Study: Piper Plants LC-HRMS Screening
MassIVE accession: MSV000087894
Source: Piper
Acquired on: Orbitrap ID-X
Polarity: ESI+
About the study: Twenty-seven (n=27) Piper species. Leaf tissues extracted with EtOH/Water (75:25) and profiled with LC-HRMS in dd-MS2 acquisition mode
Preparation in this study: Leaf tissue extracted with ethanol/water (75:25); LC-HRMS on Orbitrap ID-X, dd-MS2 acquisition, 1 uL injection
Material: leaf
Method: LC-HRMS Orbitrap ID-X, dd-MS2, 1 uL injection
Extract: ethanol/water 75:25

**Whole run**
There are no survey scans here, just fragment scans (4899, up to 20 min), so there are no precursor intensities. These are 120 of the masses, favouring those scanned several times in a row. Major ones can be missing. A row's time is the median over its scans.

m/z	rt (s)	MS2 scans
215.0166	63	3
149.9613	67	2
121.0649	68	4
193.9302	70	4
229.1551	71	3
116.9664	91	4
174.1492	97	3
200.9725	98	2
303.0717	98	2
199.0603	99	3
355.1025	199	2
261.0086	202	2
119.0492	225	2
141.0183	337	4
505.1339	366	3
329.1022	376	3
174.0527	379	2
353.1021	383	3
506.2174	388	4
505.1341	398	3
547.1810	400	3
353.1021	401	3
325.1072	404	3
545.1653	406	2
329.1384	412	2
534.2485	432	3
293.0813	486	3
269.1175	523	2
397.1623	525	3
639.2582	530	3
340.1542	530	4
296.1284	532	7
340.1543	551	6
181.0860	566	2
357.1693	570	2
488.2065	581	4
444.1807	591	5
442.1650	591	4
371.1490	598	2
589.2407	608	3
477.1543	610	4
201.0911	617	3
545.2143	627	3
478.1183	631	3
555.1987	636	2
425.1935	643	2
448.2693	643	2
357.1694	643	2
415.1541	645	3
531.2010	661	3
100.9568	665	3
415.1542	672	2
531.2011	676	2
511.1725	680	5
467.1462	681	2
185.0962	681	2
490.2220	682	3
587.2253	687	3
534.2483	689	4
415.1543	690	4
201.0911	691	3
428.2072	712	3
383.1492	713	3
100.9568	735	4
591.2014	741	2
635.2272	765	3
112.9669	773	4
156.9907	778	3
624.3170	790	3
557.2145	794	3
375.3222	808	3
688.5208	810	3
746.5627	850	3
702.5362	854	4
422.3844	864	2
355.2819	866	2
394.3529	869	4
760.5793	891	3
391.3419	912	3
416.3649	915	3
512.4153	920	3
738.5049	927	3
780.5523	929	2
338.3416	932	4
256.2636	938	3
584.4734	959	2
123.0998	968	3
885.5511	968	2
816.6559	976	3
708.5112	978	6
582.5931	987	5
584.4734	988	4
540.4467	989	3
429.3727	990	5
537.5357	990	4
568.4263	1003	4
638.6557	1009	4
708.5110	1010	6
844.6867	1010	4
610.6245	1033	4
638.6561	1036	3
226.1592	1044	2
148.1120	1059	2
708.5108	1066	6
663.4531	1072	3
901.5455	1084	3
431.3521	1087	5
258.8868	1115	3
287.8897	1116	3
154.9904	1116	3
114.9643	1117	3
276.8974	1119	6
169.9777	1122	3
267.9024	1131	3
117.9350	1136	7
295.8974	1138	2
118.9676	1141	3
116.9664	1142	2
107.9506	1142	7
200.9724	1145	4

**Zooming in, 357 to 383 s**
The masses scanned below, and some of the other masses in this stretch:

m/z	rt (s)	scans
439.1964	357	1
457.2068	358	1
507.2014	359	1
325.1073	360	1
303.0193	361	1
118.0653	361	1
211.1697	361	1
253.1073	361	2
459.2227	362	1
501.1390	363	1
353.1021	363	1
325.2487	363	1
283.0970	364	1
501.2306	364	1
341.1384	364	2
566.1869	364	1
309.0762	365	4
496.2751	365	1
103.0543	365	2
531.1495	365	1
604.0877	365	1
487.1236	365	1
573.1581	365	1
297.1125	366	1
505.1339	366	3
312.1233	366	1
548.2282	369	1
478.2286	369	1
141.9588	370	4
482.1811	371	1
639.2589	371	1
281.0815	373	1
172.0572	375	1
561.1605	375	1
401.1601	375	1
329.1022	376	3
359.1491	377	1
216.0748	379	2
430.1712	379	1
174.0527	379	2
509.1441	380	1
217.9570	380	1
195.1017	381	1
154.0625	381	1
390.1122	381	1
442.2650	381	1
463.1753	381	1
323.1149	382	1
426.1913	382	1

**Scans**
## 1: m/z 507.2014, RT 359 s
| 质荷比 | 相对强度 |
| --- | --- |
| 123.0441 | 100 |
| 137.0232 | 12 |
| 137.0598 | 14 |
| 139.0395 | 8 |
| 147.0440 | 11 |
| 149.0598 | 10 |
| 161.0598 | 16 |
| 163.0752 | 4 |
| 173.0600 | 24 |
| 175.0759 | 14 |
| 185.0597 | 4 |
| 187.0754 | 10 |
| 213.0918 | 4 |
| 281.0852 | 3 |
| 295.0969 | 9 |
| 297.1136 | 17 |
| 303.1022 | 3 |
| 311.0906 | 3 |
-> Best ion formula, uncertain: C29H31O8+. Confidence 0.65.
Fragment ions:
123.0441 = C7H7O2+
137.0232 = C7H5O3+
137.0598 = C8H9O2+
139.0395 = C7H7O3+
147.0440 = C9H7O2+
149.0598 = C9H9O2+
161.0598 = C10H9O2+
163.0752 = C10H11O2+
173.0600 = C11H9O2+
175.0759 = C11H11O2+
187.0754 = C12H11O2+
295.0969 = C18H15O4+

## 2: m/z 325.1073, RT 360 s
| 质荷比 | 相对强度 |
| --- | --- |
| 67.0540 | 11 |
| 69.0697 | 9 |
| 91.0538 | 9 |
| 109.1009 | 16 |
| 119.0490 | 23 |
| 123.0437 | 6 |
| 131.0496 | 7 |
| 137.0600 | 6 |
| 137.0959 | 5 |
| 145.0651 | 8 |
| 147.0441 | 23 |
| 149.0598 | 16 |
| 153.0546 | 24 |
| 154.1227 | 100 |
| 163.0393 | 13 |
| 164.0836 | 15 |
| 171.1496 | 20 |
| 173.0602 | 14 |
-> C19H17O5+; most likely C19H16O5 as [M+H]+. No structure assigned. Confidence 0.91.
Fragment ions:
67.0540 = C5H7+
69.0697 = C5H9+
91.0538 = C7H7+
119.0490 = C8H7O+
123.0437 = C7H7O2+
131.0496 = C9H7O+
137.0600 = C8H9O2+
145.0651 = C10H9O+
147.0441 = C9H7O2+
149.0598 = C9H9O2+
153.0546 = C8H9O3+
163.0393 = C9H7O3+
164.0836 = C10H12O2+•
173.0602 = C11H9O2+

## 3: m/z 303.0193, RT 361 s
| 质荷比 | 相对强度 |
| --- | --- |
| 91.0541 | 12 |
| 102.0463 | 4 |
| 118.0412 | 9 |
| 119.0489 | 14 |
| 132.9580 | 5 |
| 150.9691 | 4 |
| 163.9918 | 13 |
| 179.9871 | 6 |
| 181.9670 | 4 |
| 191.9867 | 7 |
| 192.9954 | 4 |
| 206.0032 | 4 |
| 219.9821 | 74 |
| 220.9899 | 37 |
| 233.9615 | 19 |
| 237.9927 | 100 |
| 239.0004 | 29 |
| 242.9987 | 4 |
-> Reads as iron adduct ion (FeC13H13NO4+). Confidence 0.59.

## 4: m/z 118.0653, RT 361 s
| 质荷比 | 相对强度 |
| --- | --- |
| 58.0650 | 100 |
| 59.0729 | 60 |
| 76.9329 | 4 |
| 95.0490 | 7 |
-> Ion formula C8H8N+; adduct and structure open.

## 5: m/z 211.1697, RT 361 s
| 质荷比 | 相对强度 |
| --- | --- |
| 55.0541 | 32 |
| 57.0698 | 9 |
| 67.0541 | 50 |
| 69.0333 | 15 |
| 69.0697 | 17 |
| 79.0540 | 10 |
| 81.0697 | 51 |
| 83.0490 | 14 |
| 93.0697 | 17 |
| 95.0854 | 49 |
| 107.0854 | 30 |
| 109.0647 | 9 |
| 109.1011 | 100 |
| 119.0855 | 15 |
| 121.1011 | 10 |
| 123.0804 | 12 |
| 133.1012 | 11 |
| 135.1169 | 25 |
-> C13H23O2+; most likely C13H22O2 as [M+H]+. No structure assigned. Confidence 0.80.
Fragment ions:
55.0541 = C4H7+
57.0698 = C4H9+
67.0541 = C5H7+
69.0333 = C4H5O+
69.0697 = C5H9+
79.0540 = C6H7+
81.0697 = C6H9+
83.0490 = C5H7O+
93.0697 = C7H9+
95.0854 = C7H11+
107.0854 = C8H11+
109.0647 = C7H9O+
109.1011 = C8H13+
121.1011 = C9H13+ loss of C4H10O2
123.0804 = C8H11O+ loss of C5H12O
133.1012 = C10H13+
135.1169 = C10H15+ loss of C3H8O2

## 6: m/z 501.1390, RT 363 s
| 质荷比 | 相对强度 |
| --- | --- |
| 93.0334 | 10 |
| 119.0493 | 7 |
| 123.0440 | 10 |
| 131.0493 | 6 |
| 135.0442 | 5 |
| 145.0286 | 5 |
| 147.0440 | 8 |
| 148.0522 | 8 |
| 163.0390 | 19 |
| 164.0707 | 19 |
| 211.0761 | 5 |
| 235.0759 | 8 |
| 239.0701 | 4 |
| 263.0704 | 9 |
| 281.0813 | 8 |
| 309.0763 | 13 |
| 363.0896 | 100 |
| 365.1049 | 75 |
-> Fragments with one fitting formula: 123.0440 C7H7O2+, 93.0334 C6H5O+. No confident formula. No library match.

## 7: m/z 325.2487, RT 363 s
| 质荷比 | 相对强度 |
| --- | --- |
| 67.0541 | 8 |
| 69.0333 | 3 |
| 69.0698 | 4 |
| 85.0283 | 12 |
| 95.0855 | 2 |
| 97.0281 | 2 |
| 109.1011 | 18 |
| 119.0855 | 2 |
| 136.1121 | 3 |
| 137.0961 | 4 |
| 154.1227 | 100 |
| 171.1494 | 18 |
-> C18H33N2O3+; most likely C18H32N2O3 as [M+H]+. No structure assigned. Confidence 0.86.
Fragment ions:
67.0541 = C5H7+
85.0283 = C4H5O2+
109.1011 = C8H13+
137.0961 = C9H13O+
154.1227 = C9H16NO+
171.1494 = C9H19N2O+

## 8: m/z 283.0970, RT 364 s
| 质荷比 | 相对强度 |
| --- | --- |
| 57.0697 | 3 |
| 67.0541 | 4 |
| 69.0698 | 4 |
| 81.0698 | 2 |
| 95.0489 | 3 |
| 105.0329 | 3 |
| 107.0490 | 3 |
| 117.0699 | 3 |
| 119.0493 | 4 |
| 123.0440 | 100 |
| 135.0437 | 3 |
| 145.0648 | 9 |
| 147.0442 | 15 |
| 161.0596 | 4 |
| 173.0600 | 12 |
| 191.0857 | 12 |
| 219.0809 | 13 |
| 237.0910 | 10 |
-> Ion formula C17H15O4+; adduct and structure open. Confidence 1.00.
Fragment ions:
69.0698 = C5H9+
119.0493 = C8H7O+
123.0440 = C7H7O2+
145.0648 = C10H9O+
147.0442 = C9H7O2+
161.0596 = C10H9O2+
173.0600 = C11H9O2+
191.0857 = C15H11+ loss of C2H4O4
219.0809 = C16H11O+ loss of CH2O2 + H2O
237.0910 = C16H13O2+ loss of CH2O2

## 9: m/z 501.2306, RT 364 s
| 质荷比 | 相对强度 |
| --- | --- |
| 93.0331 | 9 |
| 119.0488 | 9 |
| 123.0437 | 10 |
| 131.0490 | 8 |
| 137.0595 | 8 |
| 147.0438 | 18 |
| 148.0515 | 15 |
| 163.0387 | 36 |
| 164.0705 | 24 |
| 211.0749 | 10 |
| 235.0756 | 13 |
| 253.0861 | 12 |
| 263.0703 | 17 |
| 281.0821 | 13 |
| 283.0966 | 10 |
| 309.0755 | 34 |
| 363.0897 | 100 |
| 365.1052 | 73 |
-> C22H38NaO11+; most likely C22H38O11 as [M+Na]+. No structure assigned. This ion alone may not settle the call. Confidence 0.92.
Fragment ions:
93.0331 = C6H5O+
119.0488 = C8H7O+
123.0437 = C7H7O2+
131.0490 = C9H7O+
137.0595 = C8H9O2+
147.0438 = C9H7O2+
148.0515 = C9H8O2+•
163.0387 = C9H7O3+
211.0749 = C14H11O2+
235.0756 = C16H11O2+
253.0861 = C16H13O3+
263.0703 = C17H11O3+
363.0897 = C12H20NaO11+
365.1052 = C12H22NaO11+

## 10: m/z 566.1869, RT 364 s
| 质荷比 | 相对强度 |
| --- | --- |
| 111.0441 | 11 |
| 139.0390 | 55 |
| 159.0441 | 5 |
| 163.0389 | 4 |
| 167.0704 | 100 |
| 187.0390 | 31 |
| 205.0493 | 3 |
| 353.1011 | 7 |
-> C26H32NO13+; most likely C26H28O13 as [M+NH4]+. No structure assigned. Confidence 0.85.
Fragment ions:
111.0441 = C6H7O2+
139.0390 = C7H7O3+
159.0441 = C10H7O2+
163.0389 = C9H7O3+
167.0704 = C9H11O3+
187.0390 = C11H7O3+
353.1011 = C20H17O6+

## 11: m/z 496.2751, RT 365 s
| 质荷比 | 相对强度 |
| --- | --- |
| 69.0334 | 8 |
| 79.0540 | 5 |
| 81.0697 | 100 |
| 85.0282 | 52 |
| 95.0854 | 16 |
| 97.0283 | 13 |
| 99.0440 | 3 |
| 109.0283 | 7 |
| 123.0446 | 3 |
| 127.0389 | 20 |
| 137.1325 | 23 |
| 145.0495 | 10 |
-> Appears at about the same time as scan 9, and the two masses fit one molecule, C22H38O11, as [M+Na]+ there and [M+NH4]+ here. Tentatively Jasminoside N, CC(C)=CCCC(C)=CCOC1OC(COC2OC(CO)C(O)C(O)C2O)C(O)C(O)C1O or a related isomer (C22H38O11, [M+NH4]+). Confidence 0.51.
Fragment ions:
69.0334 = C4H5O+
79.0540 = C6H7+
81.0697 = C6H9+
85.0282 = C4H5O2+
95.0854 = C7H11+
97.0283 = C5H5O2+
109.0283 = C6H5O2+
127.0389 = C6H7O3+
137.1325 = C10H17+
145.0495 = C6H9O4+
Ranked candidates for C22H38O11 [M+NH4]+:
Jasminoside N, CC(C)=CCCC(C)=CCOC1OC(COC2OC(CO)C(O)C(O)C2O)C(O)C(O)C1O: 0.12
C=CC(C)(CCC=C(C)C)OC1OC(CO)C(OC2OC(CO)C(O)C(O)C2O)C(O)C1O: 0.09
CC(C)=CCCC(C)=CCOC1OC(CO)C(OC2OC(CO)C(O)C(O)C2O)C(O)C1O: 0.06
C=CC(C)(CCC=C(C)C)OC1OC(COC2OC(CO)C(O)C(O)C2O)C(O)C(O)C1O (in silico): 0.03
something else: 0.70

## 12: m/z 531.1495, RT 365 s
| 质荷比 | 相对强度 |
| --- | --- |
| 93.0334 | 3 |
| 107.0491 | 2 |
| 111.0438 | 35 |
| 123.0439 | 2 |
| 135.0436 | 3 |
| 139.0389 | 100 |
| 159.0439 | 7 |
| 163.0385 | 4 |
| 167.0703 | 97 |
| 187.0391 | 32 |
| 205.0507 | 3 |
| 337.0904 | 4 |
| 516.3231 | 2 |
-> Comes out with scan 10, and together they fit one molecule, C26H28O13, as [M+NH4]+ there and [M+H-H2O]+ here. The ion is then C26H27O12+.
Fragment ions:
111.0438 = C6H7O2+
139.0389 = C7H7O3+
159.0439 = C10H7O2+
167.0703 = C9H11O3+
187.0391 = C11H7O3+
337.0904 = C16H17O8+

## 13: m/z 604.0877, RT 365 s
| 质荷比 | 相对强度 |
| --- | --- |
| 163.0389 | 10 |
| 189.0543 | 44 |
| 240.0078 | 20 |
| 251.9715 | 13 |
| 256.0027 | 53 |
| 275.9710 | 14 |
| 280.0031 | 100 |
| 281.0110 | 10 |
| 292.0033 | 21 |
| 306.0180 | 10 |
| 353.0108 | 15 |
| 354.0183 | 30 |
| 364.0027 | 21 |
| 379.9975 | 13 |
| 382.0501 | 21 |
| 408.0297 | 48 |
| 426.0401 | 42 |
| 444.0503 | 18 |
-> Ranked ion formulas (unconfirmed): C28H23NNaO11S+ 0.11. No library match.

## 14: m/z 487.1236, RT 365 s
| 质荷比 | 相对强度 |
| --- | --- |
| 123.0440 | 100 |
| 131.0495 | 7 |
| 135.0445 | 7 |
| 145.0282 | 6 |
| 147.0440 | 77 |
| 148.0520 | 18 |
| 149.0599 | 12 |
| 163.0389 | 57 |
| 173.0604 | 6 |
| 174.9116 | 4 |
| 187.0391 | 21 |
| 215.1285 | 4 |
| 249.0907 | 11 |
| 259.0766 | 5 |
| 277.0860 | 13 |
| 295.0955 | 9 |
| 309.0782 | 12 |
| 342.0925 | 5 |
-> Ion formula C24H23O11+; adduct and structure open. Confidence 0.98.
Fragment ions:
123.0440 = C7H7O2+
131.0495 = C9H7O+
135.0445 = C8H7O2+
145.0282 = C9H5O2+
147.0440 = C9H7O2+
148.0520 = C9H8O2+•
149.0599 = C9H9O2+
163.0389 = C9H7O3+
173.0604 = C11H9O2+
187.0391 = C11H7O3+
249.0907 = C17H13O2+
277.0860 = C18H13O3+
295.0955 = C18H15O4+

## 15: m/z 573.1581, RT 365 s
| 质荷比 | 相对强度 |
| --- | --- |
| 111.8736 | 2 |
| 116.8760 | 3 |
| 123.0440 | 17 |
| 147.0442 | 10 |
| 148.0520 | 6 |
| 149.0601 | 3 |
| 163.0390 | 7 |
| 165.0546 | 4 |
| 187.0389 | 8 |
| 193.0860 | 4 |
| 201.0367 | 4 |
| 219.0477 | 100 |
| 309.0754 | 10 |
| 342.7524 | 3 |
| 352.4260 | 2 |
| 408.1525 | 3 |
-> Best ion formula, uncertain: C26H30NaO13+. Confidence 0.64.
Fragment ions:
123.0440 = C7H7O2+
147.0442 = C9H7O2+
163.0390 = C9H7O3+
187.0389 = C11H7O3+
201.0367 = C6H10NaO6+
219.0477 = C6H12NaO7+
309.0754 = C18H13O5+

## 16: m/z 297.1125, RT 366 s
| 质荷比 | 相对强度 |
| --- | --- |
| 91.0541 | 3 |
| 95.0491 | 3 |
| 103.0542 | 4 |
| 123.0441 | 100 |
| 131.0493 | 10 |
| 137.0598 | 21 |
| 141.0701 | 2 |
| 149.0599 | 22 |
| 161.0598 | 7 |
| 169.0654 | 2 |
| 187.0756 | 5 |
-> Ion formula C18H17O4+; adduct and structure open. Confidence 1.00.
Fragment ions:
123.0441 = C7H7O2+
131.0493 = C9H7O+
137.0598 = C8H9O2+
149.0599 = C9H9O2+
161.0598 = C10H9O2+
187.0756 = C12H11O2+

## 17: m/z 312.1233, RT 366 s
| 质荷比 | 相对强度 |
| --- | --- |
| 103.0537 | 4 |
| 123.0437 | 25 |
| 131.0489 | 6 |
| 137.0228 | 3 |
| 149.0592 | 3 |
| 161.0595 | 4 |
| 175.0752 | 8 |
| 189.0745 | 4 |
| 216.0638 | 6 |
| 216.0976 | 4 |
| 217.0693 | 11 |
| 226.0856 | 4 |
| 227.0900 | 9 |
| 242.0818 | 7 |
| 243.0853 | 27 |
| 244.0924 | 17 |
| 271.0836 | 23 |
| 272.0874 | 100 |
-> Best ion formula, uncertain: C18H18NO4+. Some main peaks are unassigned, so the spectrum may be mixed.

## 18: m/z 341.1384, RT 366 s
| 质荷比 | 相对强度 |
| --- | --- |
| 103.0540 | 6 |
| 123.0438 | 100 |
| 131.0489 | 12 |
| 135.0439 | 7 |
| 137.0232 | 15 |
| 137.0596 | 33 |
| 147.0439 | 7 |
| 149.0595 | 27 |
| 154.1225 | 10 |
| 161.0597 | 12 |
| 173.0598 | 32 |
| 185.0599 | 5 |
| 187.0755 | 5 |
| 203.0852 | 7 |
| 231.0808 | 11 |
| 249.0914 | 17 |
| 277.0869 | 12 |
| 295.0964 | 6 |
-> Ion formula C20H21O5+; adduct and structure open. Confidence 0.93.
Fragment ions:
103.0540 = C8H7+
123.0438 = C7H7O2+
131.0489 = C9H7O+
135.0439 = C8H7O2+
137.0232 = C7H5O3+
137.0596 = C8H9O2+
147.0439 = C9H7O2+
149.0595 = C9H9O2+
161.0597 = C10H9O2+
173.0598 = C11H9O2+
185.0599 = C12H9O2+
187.0755 = C12H11O2+
203.0852 = C16H11+
231.0808 = C17H11O+
249.0914 = C17H13O2+ loss of C3H8O3
295.0964 = C18H15O4+ loss of C2H6O

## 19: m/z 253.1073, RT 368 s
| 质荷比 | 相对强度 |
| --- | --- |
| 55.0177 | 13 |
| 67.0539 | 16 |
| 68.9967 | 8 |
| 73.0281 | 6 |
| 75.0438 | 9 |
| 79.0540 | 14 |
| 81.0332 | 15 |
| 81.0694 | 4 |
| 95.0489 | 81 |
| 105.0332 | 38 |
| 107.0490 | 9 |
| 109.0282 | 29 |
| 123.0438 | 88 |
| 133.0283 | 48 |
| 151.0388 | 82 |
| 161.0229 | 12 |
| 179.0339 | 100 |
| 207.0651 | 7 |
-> C13H17O5+; most likely C13H16O5 as [M+H]+. No structure assigned. Confidence 0.85.
Fragment ions:
55.0177 = C3H3O+
67.0539 = C5H7+
68.9967 = C3HO2+
73.0281 = C3H5O2+
75.0438 = C3H7O2+
79.0540 = C6H7+
81.0332 = C5H5O+
81.0694 = C6H9+
95.0489 = C6H7O+
105.0332 = C7H5O+
107.0490 = C7H7O+
109.0282 = C6H5O2+
123.0438 = C7H7O2+
133.0283 = C8H5O2+
151.0388 = C8H7O3+
179.0339 = C9H7O4+ loss of C4H10O
207.0651 = C11H11O4+ loss of C2H6O

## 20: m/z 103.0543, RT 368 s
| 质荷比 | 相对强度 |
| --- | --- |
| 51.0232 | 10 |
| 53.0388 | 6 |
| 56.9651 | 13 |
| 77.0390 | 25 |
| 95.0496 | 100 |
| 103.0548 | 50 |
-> Ion formula C8H7+; adduct and structure open. Some main peaks are unassigned, so the spectrum may be mixed.

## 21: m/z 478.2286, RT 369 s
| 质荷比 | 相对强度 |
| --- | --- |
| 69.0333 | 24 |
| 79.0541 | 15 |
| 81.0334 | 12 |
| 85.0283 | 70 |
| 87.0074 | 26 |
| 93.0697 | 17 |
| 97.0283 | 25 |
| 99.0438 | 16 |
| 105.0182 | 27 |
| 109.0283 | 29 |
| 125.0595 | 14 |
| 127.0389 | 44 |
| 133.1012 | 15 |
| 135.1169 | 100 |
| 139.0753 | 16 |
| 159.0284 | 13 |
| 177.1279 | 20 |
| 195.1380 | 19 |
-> C21H36NO11+; most likely C21H32O11 as [M+NH4]+. No structure assigned. Confidence 0.98.
Fragment ions:
69.0333 = C4H5O+
79.0541 = C6H7+
81.0334 = C5H5O+
85.0283 = C4H5O2+
87.0074 = C3H3O3+
93.0697 = C7H9+
97.0283 = C5H5O2+
99.0438 = C5H7O2+
105.0182 = C3H5O4+
109.0283 = C6H5O2+
125.0595 = C7H9O2+
127.0389 = C6H7O3+
133.1012 = C10H13+
135.1169 = C10H15+
139.0753 = C8H11O2+
159.0284 = C6H7O5+
177.1279 = C12H17O+
195.1380 = C12H19O2+
Ranked candidates for C21H32O11 [M+NH4]+:
CCC=CCC1C(CC(=O)O)CCC1OC1OC(COC(=O)CC(=O)O)C(O)C(O)C1O (in silico): 0.12
something else: 0.88

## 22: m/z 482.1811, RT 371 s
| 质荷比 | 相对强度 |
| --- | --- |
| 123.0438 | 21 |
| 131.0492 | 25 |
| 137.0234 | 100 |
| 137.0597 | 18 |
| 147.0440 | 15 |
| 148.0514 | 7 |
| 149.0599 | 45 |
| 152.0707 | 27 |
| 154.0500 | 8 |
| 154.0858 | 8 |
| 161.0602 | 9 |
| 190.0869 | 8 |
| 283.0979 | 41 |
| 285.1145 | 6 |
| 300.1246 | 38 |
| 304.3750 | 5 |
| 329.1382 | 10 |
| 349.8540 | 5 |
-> Fragments with one fitting formula: 154.0858 C8H12NO2+, 154.0500 C7H8NO3+, 152.0707 C8H10NO2+, 137.0597 C8H9O2+, 123.0438 C7H7O2+. No confident formula. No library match.

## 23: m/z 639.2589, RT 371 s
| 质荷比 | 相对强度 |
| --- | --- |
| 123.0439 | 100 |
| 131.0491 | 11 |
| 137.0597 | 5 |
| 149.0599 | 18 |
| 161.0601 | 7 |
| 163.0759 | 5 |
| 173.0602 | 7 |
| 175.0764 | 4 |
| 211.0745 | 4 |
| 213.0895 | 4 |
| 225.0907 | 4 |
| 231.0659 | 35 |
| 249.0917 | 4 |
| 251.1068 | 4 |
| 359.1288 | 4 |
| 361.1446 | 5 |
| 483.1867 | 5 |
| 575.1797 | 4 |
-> Best ion formula, uncertain: C38H39O9+. Confidence 0.51.
Fragment ions:
123.0439 = C7H7O2+
131.0491 = C9H7O+
137.0597 = C8H9O2+
149.0599 = C9H9O2+
161.0601 = C10H9O2+
163.0759 = C10H11O2+
173.0602 = C11H9O2+
231.0659 = C13H11O4+
251.1068 = C17H15O2+

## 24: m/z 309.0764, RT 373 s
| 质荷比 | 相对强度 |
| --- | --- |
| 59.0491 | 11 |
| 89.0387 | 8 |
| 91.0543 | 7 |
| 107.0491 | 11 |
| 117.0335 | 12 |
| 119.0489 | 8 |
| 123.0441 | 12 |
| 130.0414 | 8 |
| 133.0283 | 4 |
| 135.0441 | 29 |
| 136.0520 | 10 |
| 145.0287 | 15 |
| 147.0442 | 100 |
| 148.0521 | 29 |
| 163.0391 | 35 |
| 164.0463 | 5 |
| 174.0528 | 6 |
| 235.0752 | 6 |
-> Ion formula C18H13O5+; adduct and structure open. Confidence 1.00.
Fragment ions:
89.0387 = C7H5+
91.0543 = C7H7+
107.0491 = C7H7O+
117.0335 = C8H5O+
119.0489 = C8H7O+
123.0441 = C7H7O2+
133.0283 = C8H5O2+
135.0441 = C8H7O2+
145.0287 = C9H5O2+
147.0442 = C9H7O2+
148.0521 = C9H8O2+•
163.0391 = C9H7O3+
235.0752 = C16H11O2+ loss of C2H2O3

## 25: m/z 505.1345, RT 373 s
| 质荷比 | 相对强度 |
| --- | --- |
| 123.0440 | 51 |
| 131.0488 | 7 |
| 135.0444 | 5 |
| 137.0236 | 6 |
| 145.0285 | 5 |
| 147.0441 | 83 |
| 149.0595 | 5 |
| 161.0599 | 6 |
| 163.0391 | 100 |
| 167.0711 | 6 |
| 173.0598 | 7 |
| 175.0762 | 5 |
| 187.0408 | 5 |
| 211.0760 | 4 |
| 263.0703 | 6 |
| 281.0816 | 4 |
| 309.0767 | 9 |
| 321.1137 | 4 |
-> C24H25O12+; most likely C24H24O12 as [M+H]+. No structure assigned. Confidence 0.88.
Fragment ions:
123.0440 = C7H7O2+
131.0488 = C9H7O+
135.0444 = C8H7O2+
137.0236 = C7H5O3+
145.0285 = C9H5O2+
147.0441 = C9H7O2+
149.0595 = C9H9O2+
161.0599 = C10H9O2+
163.0391 = C9H7O3+
167.0711 = C9H11O3+
173.0598 = C11H9O2+
211.0760 = C14H11O2+
263.0703 = C17H11O3+

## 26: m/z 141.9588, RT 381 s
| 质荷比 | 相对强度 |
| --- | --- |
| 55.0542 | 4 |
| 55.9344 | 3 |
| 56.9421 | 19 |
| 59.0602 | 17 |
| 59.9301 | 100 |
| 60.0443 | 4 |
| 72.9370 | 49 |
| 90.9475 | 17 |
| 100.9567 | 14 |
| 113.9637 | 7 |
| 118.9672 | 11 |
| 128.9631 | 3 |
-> Likely inorganic or metal-containing ion. Confidence 0.80.

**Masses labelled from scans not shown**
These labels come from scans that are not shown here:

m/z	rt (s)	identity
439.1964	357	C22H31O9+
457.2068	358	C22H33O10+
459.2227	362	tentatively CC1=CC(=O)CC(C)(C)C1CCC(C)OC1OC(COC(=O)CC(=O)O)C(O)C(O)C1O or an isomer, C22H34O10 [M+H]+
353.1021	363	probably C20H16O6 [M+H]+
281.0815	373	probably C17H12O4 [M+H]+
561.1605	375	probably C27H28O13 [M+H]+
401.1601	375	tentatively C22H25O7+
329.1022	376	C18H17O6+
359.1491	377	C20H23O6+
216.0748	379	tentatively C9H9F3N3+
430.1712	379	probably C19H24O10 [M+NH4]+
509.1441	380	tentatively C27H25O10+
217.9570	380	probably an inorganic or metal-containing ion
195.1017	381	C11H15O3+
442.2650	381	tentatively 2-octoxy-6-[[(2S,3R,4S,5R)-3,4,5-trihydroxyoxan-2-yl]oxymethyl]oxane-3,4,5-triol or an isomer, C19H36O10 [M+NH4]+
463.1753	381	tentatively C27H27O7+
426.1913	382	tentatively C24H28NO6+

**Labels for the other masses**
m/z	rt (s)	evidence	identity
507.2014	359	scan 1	tentatively C29H31O8+
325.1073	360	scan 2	probably C19H16O5 [M+H]+
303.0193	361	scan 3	probably an iron adduct ion
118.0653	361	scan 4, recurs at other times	probably C8H8N+ (perhaps background, or a peak's tail)
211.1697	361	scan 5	probably C13H22O2 [M+H]+
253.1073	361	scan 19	probably C13H16O5 [M+H]+
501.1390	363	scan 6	unassigned
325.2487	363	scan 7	probably C18H32N2O3 [M+H]+
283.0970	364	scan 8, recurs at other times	C17H15O4+ (perhaps background, or a peak's tail)
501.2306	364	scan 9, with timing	probably [M+Na]+ of the molecule that gives 496.2751 (tentatively Jasminoside N or an isomer)
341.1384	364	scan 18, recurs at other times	C20H21O5+ (perhaps background, or a peak's tail)
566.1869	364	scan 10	probably C26H28O13 [M+NH4]+
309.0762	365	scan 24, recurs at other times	C18H13O5+ (perhaps background, or a peak's tail)
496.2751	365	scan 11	tentatively Jasminoside N or an isomer, C22H38O11 [M+NH4]+
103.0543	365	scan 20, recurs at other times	probably C8H7+ (the spectrum may be mixed) (perhaps background, or a peak's tail)
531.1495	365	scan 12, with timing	probably [M+H-H2O]+ of the molecule that gives 566.1869 (C26H28O13)
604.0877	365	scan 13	unassigned
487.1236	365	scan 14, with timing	probably [M+H-H2O]+ of the molecule that gives 505.1339 (C24H24O12)
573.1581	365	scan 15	tentatively C26H30NaO13+
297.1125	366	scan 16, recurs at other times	C18H17O4+ (perhaps background, or a peak's tail)
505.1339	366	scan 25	probably C24H24O12 [M+H]+
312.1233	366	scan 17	tentatively C18H18NO4+ (the spectrum may be mixed)
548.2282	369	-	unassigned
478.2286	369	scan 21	probably C21H32O11 [M+NH4]+
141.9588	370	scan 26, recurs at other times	probably an inorganic or metal-containing ion (perhaps background, or a peak's tail)
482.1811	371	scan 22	unassigned
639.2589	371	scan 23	tentatively C38H39O9+
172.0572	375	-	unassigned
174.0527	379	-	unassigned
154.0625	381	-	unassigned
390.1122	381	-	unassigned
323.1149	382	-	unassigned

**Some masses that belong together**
- At 364 s, 2 masses probably come from one molecule, C26H28O13: 566.1869 [M+NH4]+ and 531.1495 [M+H-H2O]+.
- At 365 s, 2 masses probably come from one molecule, tentatively Jasminoside N or an isomer (C22H38O11): 496.2751 [M+NH4]+ and 501.2306 [M+Na]+.
- At 366 s, 2 masses probably come from one molecule, C24H24O12: 505.1339 [M+H]+ and 487.1236 [M+H-H2O]+.